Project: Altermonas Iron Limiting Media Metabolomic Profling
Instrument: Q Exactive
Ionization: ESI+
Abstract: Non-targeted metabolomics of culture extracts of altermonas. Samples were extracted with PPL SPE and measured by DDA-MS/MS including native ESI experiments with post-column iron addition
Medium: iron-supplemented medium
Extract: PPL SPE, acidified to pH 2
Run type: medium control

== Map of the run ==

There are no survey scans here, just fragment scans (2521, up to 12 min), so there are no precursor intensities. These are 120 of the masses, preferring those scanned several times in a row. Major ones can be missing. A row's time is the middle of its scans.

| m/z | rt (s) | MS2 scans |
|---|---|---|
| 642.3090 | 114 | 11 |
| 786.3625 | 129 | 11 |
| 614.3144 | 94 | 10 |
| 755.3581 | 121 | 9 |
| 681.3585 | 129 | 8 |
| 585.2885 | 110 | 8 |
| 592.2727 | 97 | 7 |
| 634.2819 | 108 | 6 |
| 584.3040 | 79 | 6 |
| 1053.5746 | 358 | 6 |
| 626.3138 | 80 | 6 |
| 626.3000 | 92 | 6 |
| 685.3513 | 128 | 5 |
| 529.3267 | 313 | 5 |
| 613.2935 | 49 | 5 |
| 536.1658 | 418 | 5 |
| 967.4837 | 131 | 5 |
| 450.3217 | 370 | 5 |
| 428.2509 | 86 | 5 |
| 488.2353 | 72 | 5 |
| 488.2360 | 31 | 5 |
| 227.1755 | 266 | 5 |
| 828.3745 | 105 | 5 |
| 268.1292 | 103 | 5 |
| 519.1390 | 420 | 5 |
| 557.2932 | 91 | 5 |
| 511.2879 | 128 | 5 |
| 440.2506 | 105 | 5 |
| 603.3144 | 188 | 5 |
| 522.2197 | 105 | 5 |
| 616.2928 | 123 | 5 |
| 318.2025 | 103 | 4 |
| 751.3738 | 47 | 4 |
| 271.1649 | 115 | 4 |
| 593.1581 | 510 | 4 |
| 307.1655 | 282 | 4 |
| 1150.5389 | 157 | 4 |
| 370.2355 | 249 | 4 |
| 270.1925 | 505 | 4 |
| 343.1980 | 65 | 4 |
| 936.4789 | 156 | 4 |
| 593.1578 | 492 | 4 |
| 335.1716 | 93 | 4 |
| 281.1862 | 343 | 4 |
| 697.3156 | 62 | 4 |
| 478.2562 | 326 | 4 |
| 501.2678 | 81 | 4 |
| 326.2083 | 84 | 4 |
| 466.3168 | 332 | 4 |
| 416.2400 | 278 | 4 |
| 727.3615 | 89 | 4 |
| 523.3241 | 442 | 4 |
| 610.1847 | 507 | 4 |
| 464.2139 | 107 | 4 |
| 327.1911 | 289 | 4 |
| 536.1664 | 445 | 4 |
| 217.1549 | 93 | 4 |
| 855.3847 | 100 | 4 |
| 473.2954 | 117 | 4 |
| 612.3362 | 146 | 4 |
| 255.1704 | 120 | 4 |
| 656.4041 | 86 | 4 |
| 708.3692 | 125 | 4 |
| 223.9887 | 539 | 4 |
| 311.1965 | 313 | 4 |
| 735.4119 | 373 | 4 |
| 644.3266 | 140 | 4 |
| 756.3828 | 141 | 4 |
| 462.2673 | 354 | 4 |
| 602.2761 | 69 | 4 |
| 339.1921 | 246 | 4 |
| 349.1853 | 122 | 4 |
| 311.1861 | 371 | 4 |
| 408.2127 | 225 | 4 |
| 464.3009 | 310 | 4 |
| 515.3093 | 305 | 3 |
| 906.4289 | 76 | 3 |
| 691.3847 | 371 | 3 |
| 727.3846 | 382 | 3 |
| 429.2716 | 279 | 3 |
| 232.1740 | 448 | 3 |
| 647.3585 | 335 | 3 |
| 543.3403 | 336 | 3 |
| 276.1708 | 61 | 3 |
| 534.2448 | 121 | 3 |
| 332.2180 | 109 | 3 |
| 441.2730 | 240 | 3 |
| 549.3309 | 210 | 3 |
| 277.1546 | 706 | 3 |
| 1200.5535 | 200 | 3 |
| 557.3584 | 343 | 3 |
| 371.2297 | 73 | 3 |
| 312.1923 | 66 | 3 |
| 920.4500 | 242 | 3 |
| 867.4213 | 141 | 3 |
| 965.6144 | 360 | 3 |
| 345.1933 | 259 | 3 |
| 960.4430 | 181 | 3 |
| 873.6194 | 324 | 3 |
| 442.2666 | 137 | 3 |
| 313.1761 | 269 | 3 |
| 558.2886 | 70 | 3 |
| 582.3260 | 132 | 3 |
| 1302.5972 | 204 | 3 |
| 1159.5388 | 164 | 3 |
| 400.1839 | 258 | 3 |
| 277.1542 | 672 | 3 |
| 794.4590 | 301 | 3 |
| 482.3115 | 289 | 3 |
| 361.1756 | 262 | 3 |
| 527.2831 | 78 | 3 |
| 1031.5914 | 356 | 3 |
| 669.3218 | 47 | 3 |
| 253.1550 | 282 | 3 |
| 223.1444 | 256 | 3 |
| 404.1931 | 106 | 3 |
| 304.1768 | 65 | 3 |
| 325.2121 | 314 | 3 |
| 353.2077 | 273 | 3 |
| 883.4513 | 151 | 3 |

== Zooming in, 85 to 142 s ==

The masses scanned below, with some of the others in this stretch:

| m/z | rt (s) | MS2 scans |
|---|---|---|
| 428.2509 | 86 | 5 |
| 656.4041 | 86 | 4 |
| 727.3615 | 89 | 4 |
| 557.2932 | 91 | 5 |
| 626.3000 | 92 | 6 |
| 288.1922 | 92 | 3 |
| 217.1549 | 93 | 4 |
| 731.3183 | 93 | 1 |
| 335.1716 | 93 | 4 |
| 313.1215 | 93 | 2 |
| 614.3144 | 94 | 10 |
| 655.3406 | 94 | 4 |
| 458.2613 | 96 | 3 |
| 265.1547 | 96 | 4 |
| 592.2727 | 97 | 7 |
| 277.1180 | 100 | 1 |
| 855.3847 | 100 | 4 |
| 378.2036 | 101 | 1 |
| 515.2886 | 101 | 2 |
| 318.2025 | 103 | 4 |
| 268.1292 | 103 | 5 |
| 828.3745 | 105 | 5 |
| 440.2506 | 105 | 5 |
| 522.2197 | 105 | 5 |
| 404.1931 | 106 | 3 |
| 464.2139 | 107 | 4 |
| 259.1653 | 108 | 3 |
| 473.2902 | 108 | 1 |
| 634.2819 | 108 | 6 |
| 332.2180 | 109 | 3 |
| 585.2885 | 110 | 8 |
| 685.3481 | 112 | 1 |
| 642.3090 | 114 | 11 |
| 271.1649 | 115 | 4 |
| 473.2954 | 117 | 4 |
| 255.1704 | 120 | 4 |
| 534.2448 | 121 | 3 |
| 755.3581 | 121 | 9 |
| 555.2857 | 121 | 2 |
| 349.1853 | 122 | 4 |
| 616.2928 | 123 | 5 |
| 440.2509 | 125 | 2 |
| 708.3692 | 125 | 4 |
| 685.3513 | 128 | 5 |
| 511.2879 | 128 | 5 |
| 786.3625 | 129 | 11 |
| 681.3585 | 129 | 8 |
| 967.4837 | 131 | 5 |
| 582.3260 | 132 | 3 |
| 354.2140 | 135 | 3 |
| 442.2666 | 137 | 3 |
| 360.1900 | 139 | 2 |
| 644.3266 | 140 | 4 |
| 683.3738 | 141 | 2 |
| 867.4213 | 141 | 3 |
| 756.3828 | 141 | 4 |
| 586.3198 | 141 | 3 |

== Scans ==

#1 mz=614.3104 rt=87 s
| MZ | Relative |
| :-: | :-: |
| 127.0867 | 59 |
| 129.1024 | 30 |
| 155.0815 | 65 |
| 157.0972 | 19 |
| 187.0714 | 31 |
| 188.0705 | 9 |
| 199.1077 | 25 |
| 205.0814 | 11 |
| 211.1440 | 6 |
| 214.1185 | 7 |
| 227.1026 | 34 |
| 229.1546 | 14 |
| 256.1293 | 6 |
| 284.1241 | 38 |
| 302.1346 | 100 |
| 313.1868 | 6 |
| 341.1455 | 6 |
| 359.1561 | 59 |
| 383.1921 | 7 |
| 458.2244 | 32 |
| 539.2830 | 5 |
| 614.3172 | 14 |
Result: Fragments with one fitting formula: 157.0972 C7H13N2O2+, 155.0815 C7H11N2O2+, 129.1024 C6H13N2O+, 127.0867 C6H11N2O+.

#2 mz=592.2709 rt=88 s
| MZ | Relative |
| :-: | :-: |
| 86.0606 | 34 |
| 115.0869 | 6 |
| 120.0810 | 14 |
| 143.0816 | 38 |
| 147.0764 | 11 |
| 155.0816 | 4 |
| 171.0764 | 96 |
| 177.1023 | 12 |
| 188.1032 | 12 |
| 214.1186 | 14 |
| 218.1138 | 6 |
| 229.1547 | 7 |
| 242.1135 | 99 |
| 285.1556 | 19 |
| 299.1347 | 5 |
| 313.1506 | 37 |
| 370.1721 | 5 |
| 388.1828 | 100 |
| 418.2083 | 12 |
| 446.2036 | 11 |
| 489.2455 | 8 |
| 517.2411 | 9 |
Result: Likely formula C26H37N7O9 ([M+H]+, ion C26H38N7O9+). Estimated probability 0.82.
Ranked candidates for C26H37N7O9 [M+H]+: CC(NC(=O)CNC(=O)C1CC(O)CN1C(=O)C(Cc1ccccc1)NC(=O)CN)C(=O)NC(C)C(=O)NCC(=O)O (in silico) (0.15); something else (0.85)
Peaks: 517.2411 C24H33N6O7+; 489.2455 C23H33N6O6+; 446.2036 C21H28N5O6+; 388.1828 C15H26N5O7+; 370.1721 C15H24N5O6+; 242.1135 C10H16N3O4+; 229.1547 C11H21N2O3+; 218.1138 C8H16N3O4+; 214.1186 C9H16N3O3+; 188.1032 C7H14N3O3+; 177.1023 C10H13N2O+; 171.0764 C7H11N2O3+; 155.0816 C7H11N2O2+; 147.0764 C5H11N2O3+; 143.0816 C6H11N2O2+; 120.0810 C8H10N+; 115.0869 C5H11N2O+; 86.0606 C4H8NO+

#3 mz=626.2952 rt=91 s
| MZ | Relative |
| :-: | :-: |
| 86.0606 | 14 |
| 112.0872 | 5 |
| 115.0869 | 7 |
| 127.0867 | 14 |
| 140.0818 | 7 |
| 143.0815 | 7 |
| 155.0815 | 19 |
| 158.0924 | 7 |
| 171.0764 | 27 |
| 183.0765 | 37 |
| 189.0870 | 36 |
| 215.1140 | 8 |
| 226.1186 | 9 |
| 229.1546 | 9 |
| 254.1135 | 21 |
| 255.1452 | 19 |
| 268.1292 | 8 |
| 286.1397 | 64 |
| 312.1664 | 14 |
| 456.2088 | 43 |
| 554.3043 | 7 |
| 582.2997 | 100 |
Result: Fragments with one fitting formula: 171.0764 C7H11N2O3+, 158.0924 C6H12N3O2+, 155.0815 C7H11N2O2+, 143.0815 C6H11N2O2+, 140.0818 C6H10N3O+, 127.0867 C6H11N2O+, 115.0869 C5H11N2O+, 86.0606 C4H8NO+.

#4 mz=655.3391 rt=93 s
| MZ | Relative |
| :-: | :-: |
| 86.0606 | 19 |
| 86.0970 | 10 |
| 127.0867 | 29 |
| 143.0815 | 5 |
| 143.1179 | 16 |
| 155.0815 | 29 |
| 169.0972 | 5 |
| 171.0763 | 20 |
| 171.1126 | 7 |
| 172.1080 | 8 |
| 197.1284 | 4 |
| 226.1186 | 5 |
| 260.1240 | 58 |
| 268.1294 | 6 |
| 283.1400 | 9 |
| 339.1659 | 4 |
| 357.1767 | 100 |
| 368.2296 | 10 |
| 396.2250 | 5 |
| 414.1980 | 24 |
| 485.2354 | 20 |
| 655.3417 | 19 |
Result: Ion formula probably C28H47N8O10+. Estimated probability 0.58.
Peaks: 655.3417 C28H47N8O10+ (precursor); 485.2354 C20H33N6O8+; 414.1980 C17H28N5O7+; 396.2250 C18H30N5O5+; 268.1294 C12H18N3O4+; 260.1240 C10H18N3O5+; 226.1186 C10H16N3O3+; 197.1284 C10H17N2O2+; 172.1080 C7H14N3O2+; 171.1126 C8H15N2O2+; 171.0763 C7H11N2O3+; 169.0972 C8H13N2O2+; 155.0815 C7H11N2O2+; 143.1179 C7H15N2O+; 143.0815 C6H11N2O2+; 127.0867 C6H11N2O+; 86.0970 C5H12N+; 86.0606 C4H8NO+

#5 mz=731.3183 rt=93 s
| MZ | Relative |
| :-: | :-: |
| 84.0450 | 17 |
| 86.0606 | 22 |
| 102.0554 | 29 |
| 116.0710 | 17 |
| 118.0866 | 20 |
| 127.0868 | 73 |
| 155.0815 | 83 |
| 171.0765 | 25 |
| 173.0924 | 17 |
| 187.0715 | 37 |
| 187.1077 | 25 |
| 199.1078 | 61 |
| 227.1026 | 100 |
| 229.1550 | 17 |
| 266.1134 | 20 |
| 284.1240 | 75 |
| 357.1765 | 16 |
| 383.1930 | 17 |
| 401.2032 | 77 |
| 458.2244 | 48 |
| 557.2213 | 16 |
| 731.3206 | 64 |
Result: Likely formula C29H46N8O14 ([M+H]+, ion C29H47N8O14+). Estimated probability 0.83.
Ranked candidates for C29H46N8O14 [M+H]+: CC(C)C(NC(=O)CNC(=O)C(CCC(=O)O)NC(=O)C1CCCN1C(=O)CNC(=O)C(CCC(=O)O)NC(=O)C(CO)NC(=O)CN)C(=O)O (in silico) (0.17); something else (0.83)
Peaks: 731.3206 C29H47N8O14+ (precursor); 284.1240 C12H18N3O5+; 266.1134 C12H16N3O4+; 229.1550 C11H21N2O3+; 227.1026 C10H15N2O4+; 199.1078 C9H15N2O3+; 187.1077 C8H15N2O3+; 187.0715 C7H11N2O4+; 173.0924 C7H13N2O3+; 171.0765 C7H11N2O3+; 155.0815 C7H11N2O2+; 127.0868 C6H11N2O+; 118.0866 C5H12NO2+; 116.0710 C5H10NO2+; 102.0554 C4H8NO2+; 86.0606 C4H8NO+; 84.0450 C4H6NO+

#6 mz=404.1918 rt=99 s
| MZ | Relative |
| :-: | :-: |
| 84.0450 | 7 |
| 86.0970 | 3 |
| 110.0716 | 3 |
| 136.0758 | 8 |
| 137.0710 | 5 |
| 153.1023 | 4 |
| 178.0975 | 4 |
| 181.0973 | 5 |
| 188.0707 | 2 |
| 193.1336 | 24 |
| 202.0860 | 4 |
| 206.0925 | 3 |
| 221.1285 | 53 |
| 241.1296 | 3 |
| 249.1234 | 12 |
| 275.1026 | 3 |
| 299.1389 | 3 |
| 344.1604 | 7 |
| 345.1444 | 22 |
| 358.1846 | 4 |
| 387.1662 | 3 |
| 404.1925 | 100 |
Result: Likely formula C19H25N5O5 ([M+H]+, ion C19H26N5O5+). Estimated probability 0.84.
Peaks: 404.1925 C19H26N5O5+ (precursor); 387.1662 C19H23N4O5+; 345.1444 C18H21N2O5+; 344.1604 C18H22N3O4+; 299.1389 C17H19N2O3+; 275.1026 C14H15N2O4+; 249.1234 C13H17N2O3+; 241.1296 C10H17N4O3+; 221.1285 C12H17N2O2+; 206.0925 C10H12N3O2+; 202.0860 C12H12NO2+; 193.1336 C11H17N2O+; 188.0707 C11H10NO2+; 181.0973 C9H13N2O2+; 178.0975 C9H12N3O+; 153.1023 C8H13N2O+; 137.0710 C7H9N2O+; 136.0758 C8H10NO+; 110.0716 C5H8N3+; 86.0970 C5H12N+; 84.0450 C4H6NO+

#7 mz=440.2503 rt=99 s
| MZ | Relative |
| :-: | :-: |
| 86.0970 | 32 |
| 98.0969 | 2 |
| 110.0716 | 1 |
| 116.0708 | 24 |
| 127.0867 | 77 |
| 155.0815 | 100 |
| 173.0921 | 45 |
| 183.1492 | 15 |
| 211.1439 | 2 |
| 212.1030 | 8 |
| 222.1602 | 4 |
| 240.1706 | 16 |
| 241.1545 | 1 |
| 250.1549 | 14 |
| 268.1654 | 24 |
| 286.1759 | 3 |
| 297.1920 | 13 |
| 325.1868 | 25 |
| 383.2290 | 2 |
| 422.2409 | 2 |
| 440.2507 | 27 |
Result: [M+H]+ of C20H33N5O6; a weak lead is CC(C)CC(NC(=O)C1CCCN1C(=O)CN)C(=O)NCC(=O)N1CCCC1C(=O)O or something close to it. Estimated probability 0.56. Likely class: Polypeptides.
Peaks: 440.2507 C20H34N5O6+ (precursor); 325.1868 C15H25N4O4+; 297.1920 C14H25N4O3+; 268.1654 C13H22N3O3+; 250.1549 C13H20N3O2+; 240.1706 C12H22N3O2+; 212.1030 C9H14N3O3+; 183.1492 C10H19N2O+; 173.0921 C7H13N2O3+; 155.0815 C7H11N2O2+; 127.0867 C6H11N2O+; 116.0708 C5H10NO2+; 86.0970 C5H12N+

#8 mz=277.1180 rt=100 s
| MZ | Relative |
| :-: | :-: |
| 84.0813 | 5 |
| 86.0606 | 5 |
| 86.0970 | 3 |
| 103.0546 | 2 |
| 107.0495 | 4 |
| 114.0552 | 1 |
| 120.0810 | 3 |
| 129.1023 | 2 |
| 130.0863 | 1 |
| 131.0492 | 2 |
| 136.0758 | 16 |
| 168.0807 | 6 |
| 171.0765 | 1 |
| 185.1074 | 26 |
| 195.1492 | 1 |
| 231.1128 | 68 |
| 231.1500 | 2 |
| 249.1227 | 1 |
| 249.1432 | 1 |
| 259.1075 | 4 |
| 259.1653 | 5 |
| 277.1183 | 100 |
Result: Ion formula probably C14H17N2O4+. A better scan would help confirm this. Estimated probability 0.74.
Peaks: 277.1183 C14H17N2O4+ (precursor); 259.1075 C14H15N2O3+; 231.1128 C13H15N2O2+; 185.1074 C12H13N2+; 168.0807 C12H10N+; 136.0758 C8H10NO+; 120.0810 C8H10N+; 107.0495 C7H7O+; 86.0970 C5H12N+; 86.0606 C4H8NO+; 84.0813 C5H10N+

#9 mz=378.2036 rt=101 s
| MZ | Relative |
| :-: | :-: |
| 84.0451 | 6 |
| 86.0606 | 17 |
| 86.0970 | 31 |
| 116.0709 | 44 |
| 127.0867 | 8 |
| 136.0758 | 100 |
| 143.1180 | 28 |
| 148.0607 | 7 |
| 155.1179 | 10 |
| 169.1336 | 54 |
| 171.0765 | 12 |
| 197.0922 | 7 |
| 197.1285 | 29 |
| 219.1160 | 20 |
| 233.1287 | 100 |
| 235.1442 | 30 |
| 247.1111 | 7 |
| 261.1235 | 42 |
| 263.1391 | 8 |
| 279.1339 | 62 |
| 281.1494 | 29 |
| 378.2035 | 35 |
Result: Likely formula C19H27N3O5 ([M+H]+, ion C19H28N3O5+). A better scan would help confirm this. Estimated probability 0.74.
Ranked candidates for C19H27N3O5 [M+H]+: Val-Tyr-Pro, CC(C)C(N)C(=O)NC(Cc1ccc(O)cc1)C(=O)N1CCCC1C(=O)O (0.20); Tyr-Val-Pro, CC(C)C(NC(=O)C(N)Cc1ccc(O)cc1)C(=O)N1CCCC1C(=O)O (0.14); something else (0.66)
Peaks: 378.2035 C19H28N3O5+ (precursor); 281.1494 C14H21N2O4+; 279.1339 C14H19N2O4+; 263.1391 C14H19N2O3+; 261.1235 C14H17N2O3+; 247.1111 C18H15O+; 235.1442 C13H19N2O2+; 233.1287 C13H17N2O2+; 197.1285 C10H17N2O2+; 197.0922 C9H13N2O3+; 171.0765 C7H11N2O3+; 169.1336 C9H17N2O+; 155.1179 C8H15N2O+; 148.0607 C5H10NO4+; 143.1180 C7H15N2O+; 136.0758 C8H10NO+; 127.0867 C6H11N2O+; 116.0709 C5H10NO2+; 86.0970 C5H12N+; 86.0606 C4H8NO+; 84.0451 C4H6NO+

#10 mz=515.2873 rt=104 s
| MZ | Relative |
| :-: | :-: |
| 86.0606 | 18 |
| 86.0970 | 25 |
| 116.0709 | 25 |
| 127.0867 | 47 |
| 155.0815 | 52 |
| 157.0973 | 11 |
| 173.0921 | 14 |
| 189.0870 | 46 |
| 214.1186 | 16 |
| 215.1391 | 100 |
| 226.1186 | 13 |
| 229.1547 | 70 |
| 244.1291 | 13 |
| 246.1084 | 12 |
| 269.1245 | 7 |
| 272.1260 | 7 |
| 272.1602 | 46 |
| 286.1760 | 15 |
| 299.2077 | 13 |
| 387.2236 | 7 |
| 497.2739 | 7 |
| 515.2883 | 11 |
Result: Fragments with one fitting formula: 173.0921 C7H13N2O3+, 157.0973 C7H13N2O2+, 155.0815 C7H11N2O2+, 127.0867 C6H11N2O+, 116.0709 C5H10NO2+, 86.0970 C5H12N+, 86.0606 C4H8NO+. Commonly read as 86.0970 (leucine or isoleucine immonium), though other structures fit. Tentative formulas, best first: C27H39N4O6+, score 0.43.

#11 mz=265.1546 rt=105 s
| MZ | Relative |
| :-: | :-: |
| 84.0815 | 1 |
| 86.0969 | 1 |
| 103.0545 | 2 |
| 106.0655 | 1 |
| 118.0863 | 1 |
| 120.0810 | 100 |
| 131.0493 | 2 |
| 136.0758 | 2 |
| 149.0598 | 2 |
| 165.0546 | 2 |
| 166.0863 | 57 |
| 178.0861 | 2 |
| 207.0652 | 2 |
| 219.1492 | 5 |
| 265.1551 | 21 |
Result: [M+H]+ of C14H20N2O3; a weak lead is 2-(5-aminopentanoylamino)-3-phenylpropanoic acid, NCCCCC(=O)NC(Cc1ccccc1)C(=O)O or something close to it. Estimated probability 0.51.
Ranked candidates for C14H20N2O3 [M+H]+: 2-(5-aminopentanoylamino)-3-phenylpropanoic acid, NCCCCC(=O)NC(Cc1ccccc1)C(=O)O (0.17); 2-(4-aminopentanoylamino)-3-phenylpropanoic acid, CC(N)CCC(=O)NC(Cc1ccccc1)C(=O)O (0.11); 2-[(4-amino-2-methylbutanoyl)amino]-3-phenylpropanoic acid, CC(CCN)C(=O)NC(Cc1ccccc1)C(=O)O (0.04); something else (0.68)
Peaks: 265.1551 C14H21N2O3+ (precursor); 219.1492 C13H19N2O+; 166.0863 C9H12NO2+; 120.0810 C8H10N+

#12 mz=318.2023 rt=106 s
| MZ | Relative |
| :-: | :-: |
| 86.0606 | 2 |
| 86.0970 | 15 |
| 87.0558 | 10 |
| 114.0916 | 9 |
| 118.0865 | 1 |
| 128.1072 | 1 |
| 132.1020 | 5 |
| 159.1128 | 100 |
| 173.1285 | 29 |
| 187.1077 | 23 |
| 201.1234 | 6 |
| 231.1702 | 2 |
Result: Likely formula C14H27N3O5 ([M+H]+, ion C14H28N3O5+). Estimated probability 0.98. Likely class: Carboxylic acids and derivatives.
Ranked candidates for C14H27N3O5 [M+H]+: Ser-Val-Leu, CC(C)CC(NC(=O)C(NC(=O)C(N)CO)C(C)C)C(=O)O (0.25); Ser-Val-Ile, CCC(C)C(NC(=O)C(NC(=O)C(N)CO)C(C)C)C(=O)O (0.12); something else (0.63)
Peaks: 201.1234 C9H17N2O3+; 187.1077 C8H15N2O3+; 173.1285 C8H17N2O2+; 159.1128 C7H15N2O2+; 132.1020 C6H14NO2+; 114.0916 C6H12NO+; 87.0558 C3H7N2O+; 86.0970 C5H12N+

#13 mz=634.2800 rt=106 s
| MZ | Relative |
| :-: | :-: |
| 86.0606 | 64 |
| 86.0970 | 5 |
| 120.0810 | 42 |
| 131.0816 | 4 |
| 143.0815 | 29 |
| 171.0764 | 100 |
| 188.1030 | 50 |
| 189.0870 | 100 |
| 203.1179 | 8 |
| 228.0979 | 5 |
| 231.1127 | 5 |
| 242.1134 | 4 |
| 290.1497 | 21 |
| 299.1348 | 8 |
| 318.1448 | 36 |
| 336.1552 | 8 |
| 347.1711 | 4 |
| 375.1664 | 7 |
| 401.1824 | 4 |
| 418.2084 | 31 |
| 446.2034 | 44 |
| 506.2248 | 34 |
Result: Likely formula C28H39N7O10 ([M+H]+, ion C28H40N7O10+). Estimated probability 0.96.
Peaks: 506.2248 C23H32N5O8+; 336.1552 C16H22N3O5+; 318.1448 C16H20N3O4+; 290.1497 C15H20N3O3+; 242.1134 C10H16N3O4+; 231.1127 C13H15N2O2+; 228.0979 C9H14N3O4+; 203.1179 C12H15N2O+; 189.0870 C7H13N2O4+; 188.1030 C7H14N3O3+; 171.0764 C7H11N2O3+; 143.0815 C6H11N2O2+; 120.0810 C8H10N+; 86.0970 C5H12N+; 86.0606 C4H8NO+

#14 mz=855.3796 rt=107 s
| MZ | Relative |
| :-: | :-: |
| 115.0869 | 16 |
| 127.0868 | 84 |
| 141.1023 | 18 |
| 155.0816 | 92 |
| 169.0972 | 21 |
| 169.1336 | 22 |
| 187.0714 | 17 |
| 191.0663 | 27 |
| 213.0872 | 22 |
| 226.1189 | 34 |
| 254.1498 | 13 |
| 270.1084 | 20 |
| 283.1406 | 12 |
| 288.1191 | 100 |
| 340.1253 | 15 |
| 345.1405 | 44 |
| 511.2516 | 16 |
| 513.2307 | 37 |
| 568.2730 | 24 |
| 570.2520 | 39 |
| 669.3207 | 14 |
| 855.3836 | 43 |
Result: Fragments with one fitting formula: 169.1336 C9H17N2O+, 169.0972 C8H13N2O2+, 155.0816 C7H11N2O2+, 141.1023 C7H13N2O+, 127.0868 C6H11N2O+, 115.0869 C5H11N2O+.

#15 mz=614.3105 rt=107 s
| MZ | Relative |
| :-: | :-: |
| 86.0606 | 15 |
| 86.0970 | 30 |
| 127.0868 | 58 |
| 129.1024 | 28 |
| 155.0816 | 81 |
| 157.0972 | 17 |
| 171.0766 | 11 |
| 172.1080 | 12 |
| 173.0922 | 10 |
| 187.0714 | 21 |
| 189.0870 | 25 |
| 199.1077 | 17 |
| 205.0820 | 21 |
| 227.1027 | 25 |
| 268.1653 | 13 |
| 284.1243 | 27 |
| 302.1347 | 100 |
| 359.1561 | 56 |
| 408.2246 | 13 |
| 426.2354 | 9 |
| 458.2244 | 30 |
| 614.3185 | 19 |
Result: Fragments with one fitting formula: 173.0922 C7H13N2O3+, 172.1080 C7H14N3O2+, 171.0766 C7H11N2O3+, 157.0972 C7H13N2O2+, 155.0816 C7H11N2O2+, 129.1024 C6H13N2O+, 127.0868 C6H11N2O+, 86.0970 C5H12N+, 86.0606 C4H8NO+. Commonly read as 86.0970 (leucine or isoleucine immonium), though other structures fit.

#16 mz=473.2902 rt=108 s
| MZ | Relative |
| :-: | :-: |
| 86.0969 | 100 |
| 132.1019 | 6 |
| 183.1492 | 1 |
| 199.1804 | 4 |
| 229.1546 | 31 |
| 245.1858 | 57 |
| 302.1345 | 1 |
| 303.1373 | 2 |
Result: Fragments with one fitting formula: 132.1019 C6H14NO2+, 86.0969 C5H12N+. Commonly read as 86.0969 (leucine or isoleucine immonium), though other structures fit.

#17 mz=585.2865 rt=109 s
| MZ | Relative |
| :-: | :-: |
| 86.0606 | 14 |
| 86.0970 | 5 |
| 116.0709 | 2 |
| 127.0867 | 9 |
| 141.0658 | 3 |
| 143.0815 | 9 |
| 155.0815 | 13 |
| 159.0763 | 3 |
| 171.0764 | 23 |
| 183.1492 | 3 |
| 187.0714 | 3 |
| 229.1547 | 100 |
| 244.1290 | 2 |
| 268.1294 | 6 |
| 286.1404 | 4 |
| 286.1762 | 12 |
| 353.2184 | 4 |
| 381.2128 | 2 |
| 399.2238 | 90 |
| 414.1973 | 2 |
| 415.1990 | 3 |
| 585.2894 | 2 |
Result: Likely formula C25H40N6O10 ([M+H]+, ion C25H41N6O10+). Estimated probability 0.76.
Peaks: 585.2894 C25H41N6O10+ (precursor); 286.1762 C13H24N3O4+; 286.1404 C12H20N3O5+; 268.1294 C12H18N3O4+; 229.1547 C11H21N2O3+; 171.0764 C7H11N2O3+; 155.0815 C7H11N2O2+; 143.0815 C6H11N2O2+; 127.0867 C6H11N2O+; 86.0970 C5H12N+; 86.0606 C4H8NO+

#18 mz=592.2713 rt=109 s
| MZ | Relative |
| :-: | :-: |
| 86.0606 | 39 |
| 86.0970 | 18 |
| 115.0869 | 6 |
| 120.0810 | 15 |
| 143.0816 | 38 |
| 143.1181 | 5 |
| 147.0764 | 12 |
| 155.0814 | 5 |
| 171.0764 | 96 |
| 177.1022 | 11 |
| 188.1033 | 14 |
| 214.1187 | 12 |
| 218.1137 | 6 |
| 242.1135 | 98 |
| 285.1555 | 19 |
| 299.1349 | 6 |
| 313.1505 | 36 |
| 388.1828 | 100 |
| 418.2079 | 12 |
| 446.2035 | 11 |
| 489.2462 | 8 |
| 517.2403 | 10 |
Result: Likely formula C26H37N7O9 ([M+H]+, ion C26H38N7O9+). Estimated probability 0.82.
Ranked candidates for C26H37N7O9 [M+H]+: CC(NC(=O)CNC(=O)C1CC(O)CN1C(=O)C(Cc1ccccc1)NC(=O)CN)C(=O)NC(C)C(=O)NCC(=O)O (in silico) (0.15); something else (0.85)
Peaks: 517.2403 C24H33N6O7+; 489.2462 C23H33N6O6+; 446.2035 C21H28N5O6+; 388.1828 C15H26N5O7+; 242.1135 C10H16N3O4+; 218.1137 C8H16N3O4+; 214.1187 C9H16N3O3+; 188.1033 C7H14N3O3+; 177.1022 C10H13N2O+; 171.0764 C7H11N2O3+; 155.0814 C7H11N2O2+; 147.0764 C5H11N2O3+; 143.1181 C7H15N2O+; 143.0816 C6H11N2O2+; 120.0810 C8H10N+; 115.0869 C5H11N2O+; 86.0970 C5H12N+; 86.0606 C4H8NO+

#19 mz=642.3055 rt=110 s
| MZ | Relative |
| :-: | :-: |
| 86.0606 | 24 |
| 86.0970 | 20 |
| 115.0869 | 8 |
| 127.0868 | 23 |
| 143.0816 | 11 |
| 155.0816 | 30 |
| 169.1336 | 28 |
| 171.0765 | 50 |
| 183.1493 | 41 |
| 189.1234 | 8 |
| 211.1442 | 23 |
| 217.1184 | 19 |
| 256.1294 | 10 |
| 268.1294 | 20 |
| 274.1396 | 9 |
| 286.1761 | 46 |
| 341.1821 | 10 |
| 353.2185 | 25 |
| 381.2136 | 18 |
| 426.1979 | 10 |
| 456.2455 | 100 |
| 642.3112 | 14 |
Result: Fragments with one fitting formula: 171.0765 C7H11N2O3+, 169.1336 C9H17N2O+, 155.0816 C7H11N2O2+, 143.0816 C6H11N2O2+, 127.0868 C6H11N2O+, 115.0869 C5H11N2O+, 86.0970 C5H12N+, 86.0606 C4H8NO+. Commonly read as 86.0970 (leucine or isoleucine immonium), though other structures fit. Tentative formulas, best first: C22H44N9O13+, score 0.15.

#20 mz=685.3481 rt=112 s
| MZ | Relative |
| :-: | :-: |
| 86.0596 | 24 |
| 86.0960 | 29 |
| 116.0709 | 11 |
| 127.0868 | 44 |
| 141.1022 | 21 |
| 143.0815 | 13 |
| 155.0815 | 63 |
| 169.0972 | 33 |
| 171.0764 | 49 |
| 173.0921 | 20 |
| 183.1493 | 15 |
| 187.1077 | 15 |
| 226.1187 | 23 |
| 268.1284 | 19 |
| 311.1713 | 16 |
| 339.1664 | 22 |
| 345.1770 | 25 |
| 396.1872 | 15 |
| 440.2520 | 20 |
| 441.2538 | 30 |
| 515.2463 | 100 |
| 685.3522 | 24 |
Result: Fragments with one fitting formula: 173.0921 C7H13N2O3+, 171.0764 C7H11N2O3+, 169.0972 C8H13N2O2+, 155.0815 C7H11N2O2+, 143.0815 C6H11N2O2+, 141.1022 C7H13N2O+, 127.0868 C6H11N2O+, 116.0709 C5H10NO2+, 86.0960 C5H12N+, 86.0596 C4H8NO+. Commonly read as 86.0960 (leucine or isoleucine immonium), though other structures fit.

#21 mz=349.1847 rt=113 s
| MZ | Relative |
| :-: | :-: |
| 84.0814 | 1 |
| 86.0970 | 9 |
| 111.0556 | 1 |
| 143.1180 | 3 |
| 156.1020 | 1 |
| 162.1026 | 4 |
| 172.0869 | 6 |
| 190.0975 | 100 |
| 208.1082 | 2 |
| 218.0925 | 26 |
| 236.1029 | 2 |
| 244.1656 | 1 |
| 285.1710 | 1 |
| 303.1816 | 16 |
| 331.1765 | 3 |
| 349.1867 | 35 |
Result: Fragments with one fitting formula: 86.0970 C5H12N+.

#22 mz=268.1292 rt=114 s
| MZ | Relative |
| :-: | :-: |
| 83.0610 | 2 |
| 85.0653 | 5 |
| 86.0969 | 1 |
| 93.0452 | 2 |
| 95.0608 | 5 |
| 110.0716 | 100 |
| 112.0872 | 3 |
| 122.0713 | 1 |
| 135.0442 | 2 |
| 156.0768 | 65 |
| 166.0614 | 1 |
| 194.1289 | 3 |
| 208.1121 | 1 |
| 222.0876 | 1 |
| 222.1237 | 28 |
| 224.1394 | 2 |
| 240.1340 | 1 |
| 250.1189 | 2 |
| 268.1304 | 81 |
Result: Level 3: related to the [M+H]+ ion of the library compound, CCC(=O)NC(Cc1c[nH]cn1)C(=O)O, with +C3H4O (+56.0262 Da). So [M+H]+ of C12H17N3O4.
Peaks: 268.1304 C12H18N3O4+ (precursor); 250.1189 C12H16N3O3+; 222.1237 C11H16N3O2+; 156.0768 C6H10N3O2+; 112.0872 C5H10N3+; 110.0716 C5H8N3+; 95.0608 C5H7N2+; 93.0452 C5H5N2+; 83.0610 C4H7N2+

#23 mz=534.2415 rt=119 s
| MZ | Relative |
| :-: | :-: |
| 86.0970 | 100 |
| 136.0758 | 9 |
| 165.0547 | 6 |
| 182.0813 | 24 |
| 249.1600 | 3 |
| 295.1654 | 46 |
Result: Fragments with one fitting formula: 136.0758 C8H10NO+, 86.0970 C5H12N+. Commonly read as 86.0970 (leucine or isoleucine immonium), though other structures fit.

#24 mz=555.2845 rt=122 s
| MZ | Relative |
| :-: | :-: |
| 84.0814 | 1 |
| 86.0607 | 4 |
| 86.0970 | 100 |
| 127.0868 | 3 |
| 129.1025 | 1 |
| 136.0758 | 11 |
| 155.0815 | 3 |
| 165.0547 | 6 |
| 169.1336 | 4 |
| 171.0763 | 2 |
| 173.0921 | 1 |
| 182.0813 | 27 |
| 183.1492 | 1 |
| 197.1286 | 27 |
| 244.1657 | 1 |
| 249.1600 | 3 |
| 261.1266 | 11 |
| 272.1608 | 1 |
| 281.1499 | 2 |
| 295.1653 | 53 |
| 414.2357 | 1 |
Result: Composition C26H43N4O7S+; not identified further. Estimated probability 0.95. Likely class: Polypeptides.
Peaks: 295.1653 C15H23N2O4+; 197.1286 C10H17N2O2+; 182.0813 C9H12NO3+; 165.0547 C9H9O3+; 136.0758 C8H10NO+; 86.0970 C5H12N+

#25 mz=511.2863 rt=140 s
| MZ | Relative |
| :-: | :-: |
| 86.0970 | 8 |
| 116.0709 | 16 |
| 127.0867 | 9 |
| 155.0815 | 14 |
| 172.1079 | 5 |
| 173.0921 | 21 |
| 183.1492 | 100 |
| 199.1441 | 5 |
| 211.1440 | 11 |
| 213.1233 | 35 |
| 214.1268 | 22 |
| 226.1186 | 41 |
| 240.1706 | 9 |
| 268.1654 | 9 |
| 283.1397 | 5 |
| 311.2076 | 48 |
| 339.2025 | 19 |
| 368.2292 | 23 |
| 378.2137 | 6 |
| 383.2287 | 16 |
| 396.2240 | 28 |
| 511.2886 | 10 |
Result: Likely formula C23H38N6O7 ([M+H]+, ion C23H39N6O7+). Estimated probability 0.92. Likely class: Polypeptides.
Peaks: 511.2886 C23H39N6O7+ (precursor); 396.2240 C18H30N5O5+; 383.2287 C18H31N4O5+; 378.2137 C18H28N5O4+; 368.2292 C17H30N5O4+; 339.2025 C16H27N4O4+; 283.1397 C12H19N4O4+; 268.1654 C13H22N3O3+; 240.1706 C12H22N3O2+; 226.1186 C10H16N3O3+; 213.1233 C10H17N2O3+; 211.1440 C11H19N2O2+; 199.1441 C10H19N2O2+; 183.1492 C10H19N2O+; 173.0921 C7H13N2O3+; 172.1079 C7H14N3O2+; 155.0815 C7H11N2O2+; 127.0867 C6H11N2O+; 116.0709 C5H10NO2+; 86.0970 C5H12N+

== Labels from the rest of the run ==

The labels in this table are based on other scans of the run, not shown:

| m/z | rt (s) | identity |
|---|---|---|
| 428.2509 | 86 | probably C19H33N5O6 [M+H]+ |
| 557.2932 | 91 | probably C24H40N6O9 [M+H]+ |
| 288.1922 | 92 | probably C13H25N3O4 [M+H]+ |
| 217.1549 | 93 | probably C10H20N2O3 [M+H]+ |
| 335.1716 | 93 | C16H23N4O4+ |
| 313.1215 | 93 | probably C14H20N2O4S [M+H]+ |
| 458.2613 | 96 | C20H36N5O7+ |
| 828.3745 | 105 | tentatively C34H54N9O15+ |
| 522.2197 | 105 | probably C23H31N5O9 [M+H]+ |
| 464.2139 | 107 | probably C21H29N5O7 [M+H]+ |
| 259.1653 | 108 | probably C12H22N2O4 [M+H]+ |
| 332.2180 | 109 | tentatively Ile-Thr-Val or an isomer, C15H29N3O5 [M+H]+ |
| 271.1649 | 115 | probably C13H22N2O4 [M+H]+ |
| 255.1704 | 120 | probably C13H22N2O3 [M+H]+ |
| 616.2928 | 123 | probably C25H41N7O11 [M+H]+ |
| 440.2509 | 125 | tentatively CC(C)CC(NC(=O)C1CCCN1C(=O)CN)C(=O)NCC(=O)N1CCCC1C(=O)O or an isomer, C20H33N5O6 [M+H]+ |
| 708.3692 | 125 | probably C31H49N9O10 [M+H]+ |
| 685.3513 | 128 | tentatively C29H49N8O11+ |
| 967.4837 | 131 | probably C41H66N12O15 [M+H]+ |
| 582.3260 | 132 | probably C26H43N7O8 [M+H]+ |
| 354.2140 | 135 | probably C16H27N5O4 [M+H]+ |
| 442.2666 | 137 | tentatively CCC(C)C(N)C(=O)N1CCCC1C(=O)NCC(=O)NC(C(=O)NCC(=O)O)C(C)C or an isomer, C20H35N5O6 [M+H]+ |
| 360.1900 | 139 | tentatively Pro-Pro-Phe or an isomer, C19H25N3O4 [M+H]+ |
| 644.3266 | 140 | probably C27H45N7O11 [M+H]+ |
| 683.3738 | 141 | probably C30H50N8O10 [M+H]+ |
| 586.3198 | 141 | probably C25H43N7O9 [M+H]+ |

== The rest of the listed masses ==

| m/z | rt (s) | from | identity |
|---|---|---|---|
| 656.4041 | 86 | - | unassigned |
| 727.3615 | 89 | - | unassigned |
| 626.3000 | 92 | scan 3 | unassigned |
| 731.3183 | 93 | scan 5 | probably C29H46N8O14 [M+H]+ |
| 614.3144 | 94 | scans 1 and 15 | unassigned |
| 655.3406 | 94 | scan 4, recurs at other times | tentatively C28H47N8O10+ (perhaps background, or a peak's tail) |
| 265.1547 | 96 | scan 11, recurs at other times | tentatively 2-(5-aminopentanoylamino)-3-phenylpropanoic acid or an isomer, C14H20N2O3 [M+H]+ (perhaps background, or a peak's tail) |
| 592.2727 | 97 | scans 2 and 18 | probably C26H37N7O9 [M+H]+ |
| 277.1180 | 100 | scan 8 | tentatively C14H17N2O4+ |
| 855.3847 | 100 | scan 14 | unassigned |
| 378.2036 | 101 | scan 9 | probably C19H27N3O5 [M+H]+ |
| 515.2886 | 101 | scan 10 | unassigned |
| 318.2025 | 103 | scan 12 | probably C14H27N3O5 [M+H]+ |
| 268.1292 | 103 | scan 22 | probably C12H17N3O4 [M+H]+ |
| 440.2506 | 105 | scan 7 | tentatively CC(C)CC(NC(=O)C1CCCN1C(=O)CN)C(=O)NCC(=O)N1CCCC1C(=O)O or an isomer, C20H33N5O6 [M+H]+ |
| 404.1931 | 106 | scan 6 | probably C19H25N5O5 [M+H]+ |
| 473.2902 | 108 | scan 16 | unassigned |
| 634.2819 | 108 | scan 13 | probably C28H39N7O10 [M+H]+ |
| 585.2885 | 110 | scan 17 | probably C25H40N6O10 [M+H]+ |
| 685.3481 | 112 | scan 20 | unassigned |
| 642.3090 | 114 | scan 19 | unassigned |
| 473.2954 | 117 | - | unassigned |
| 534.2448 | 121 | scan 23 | unassigned |
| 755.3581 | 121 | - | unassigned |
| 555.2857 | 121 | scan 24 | C26H43N4O7S+ |
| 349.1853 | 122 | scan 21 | unassigned |
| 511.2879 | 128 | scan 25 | probably C23H38N6O7 [M+H]+ |
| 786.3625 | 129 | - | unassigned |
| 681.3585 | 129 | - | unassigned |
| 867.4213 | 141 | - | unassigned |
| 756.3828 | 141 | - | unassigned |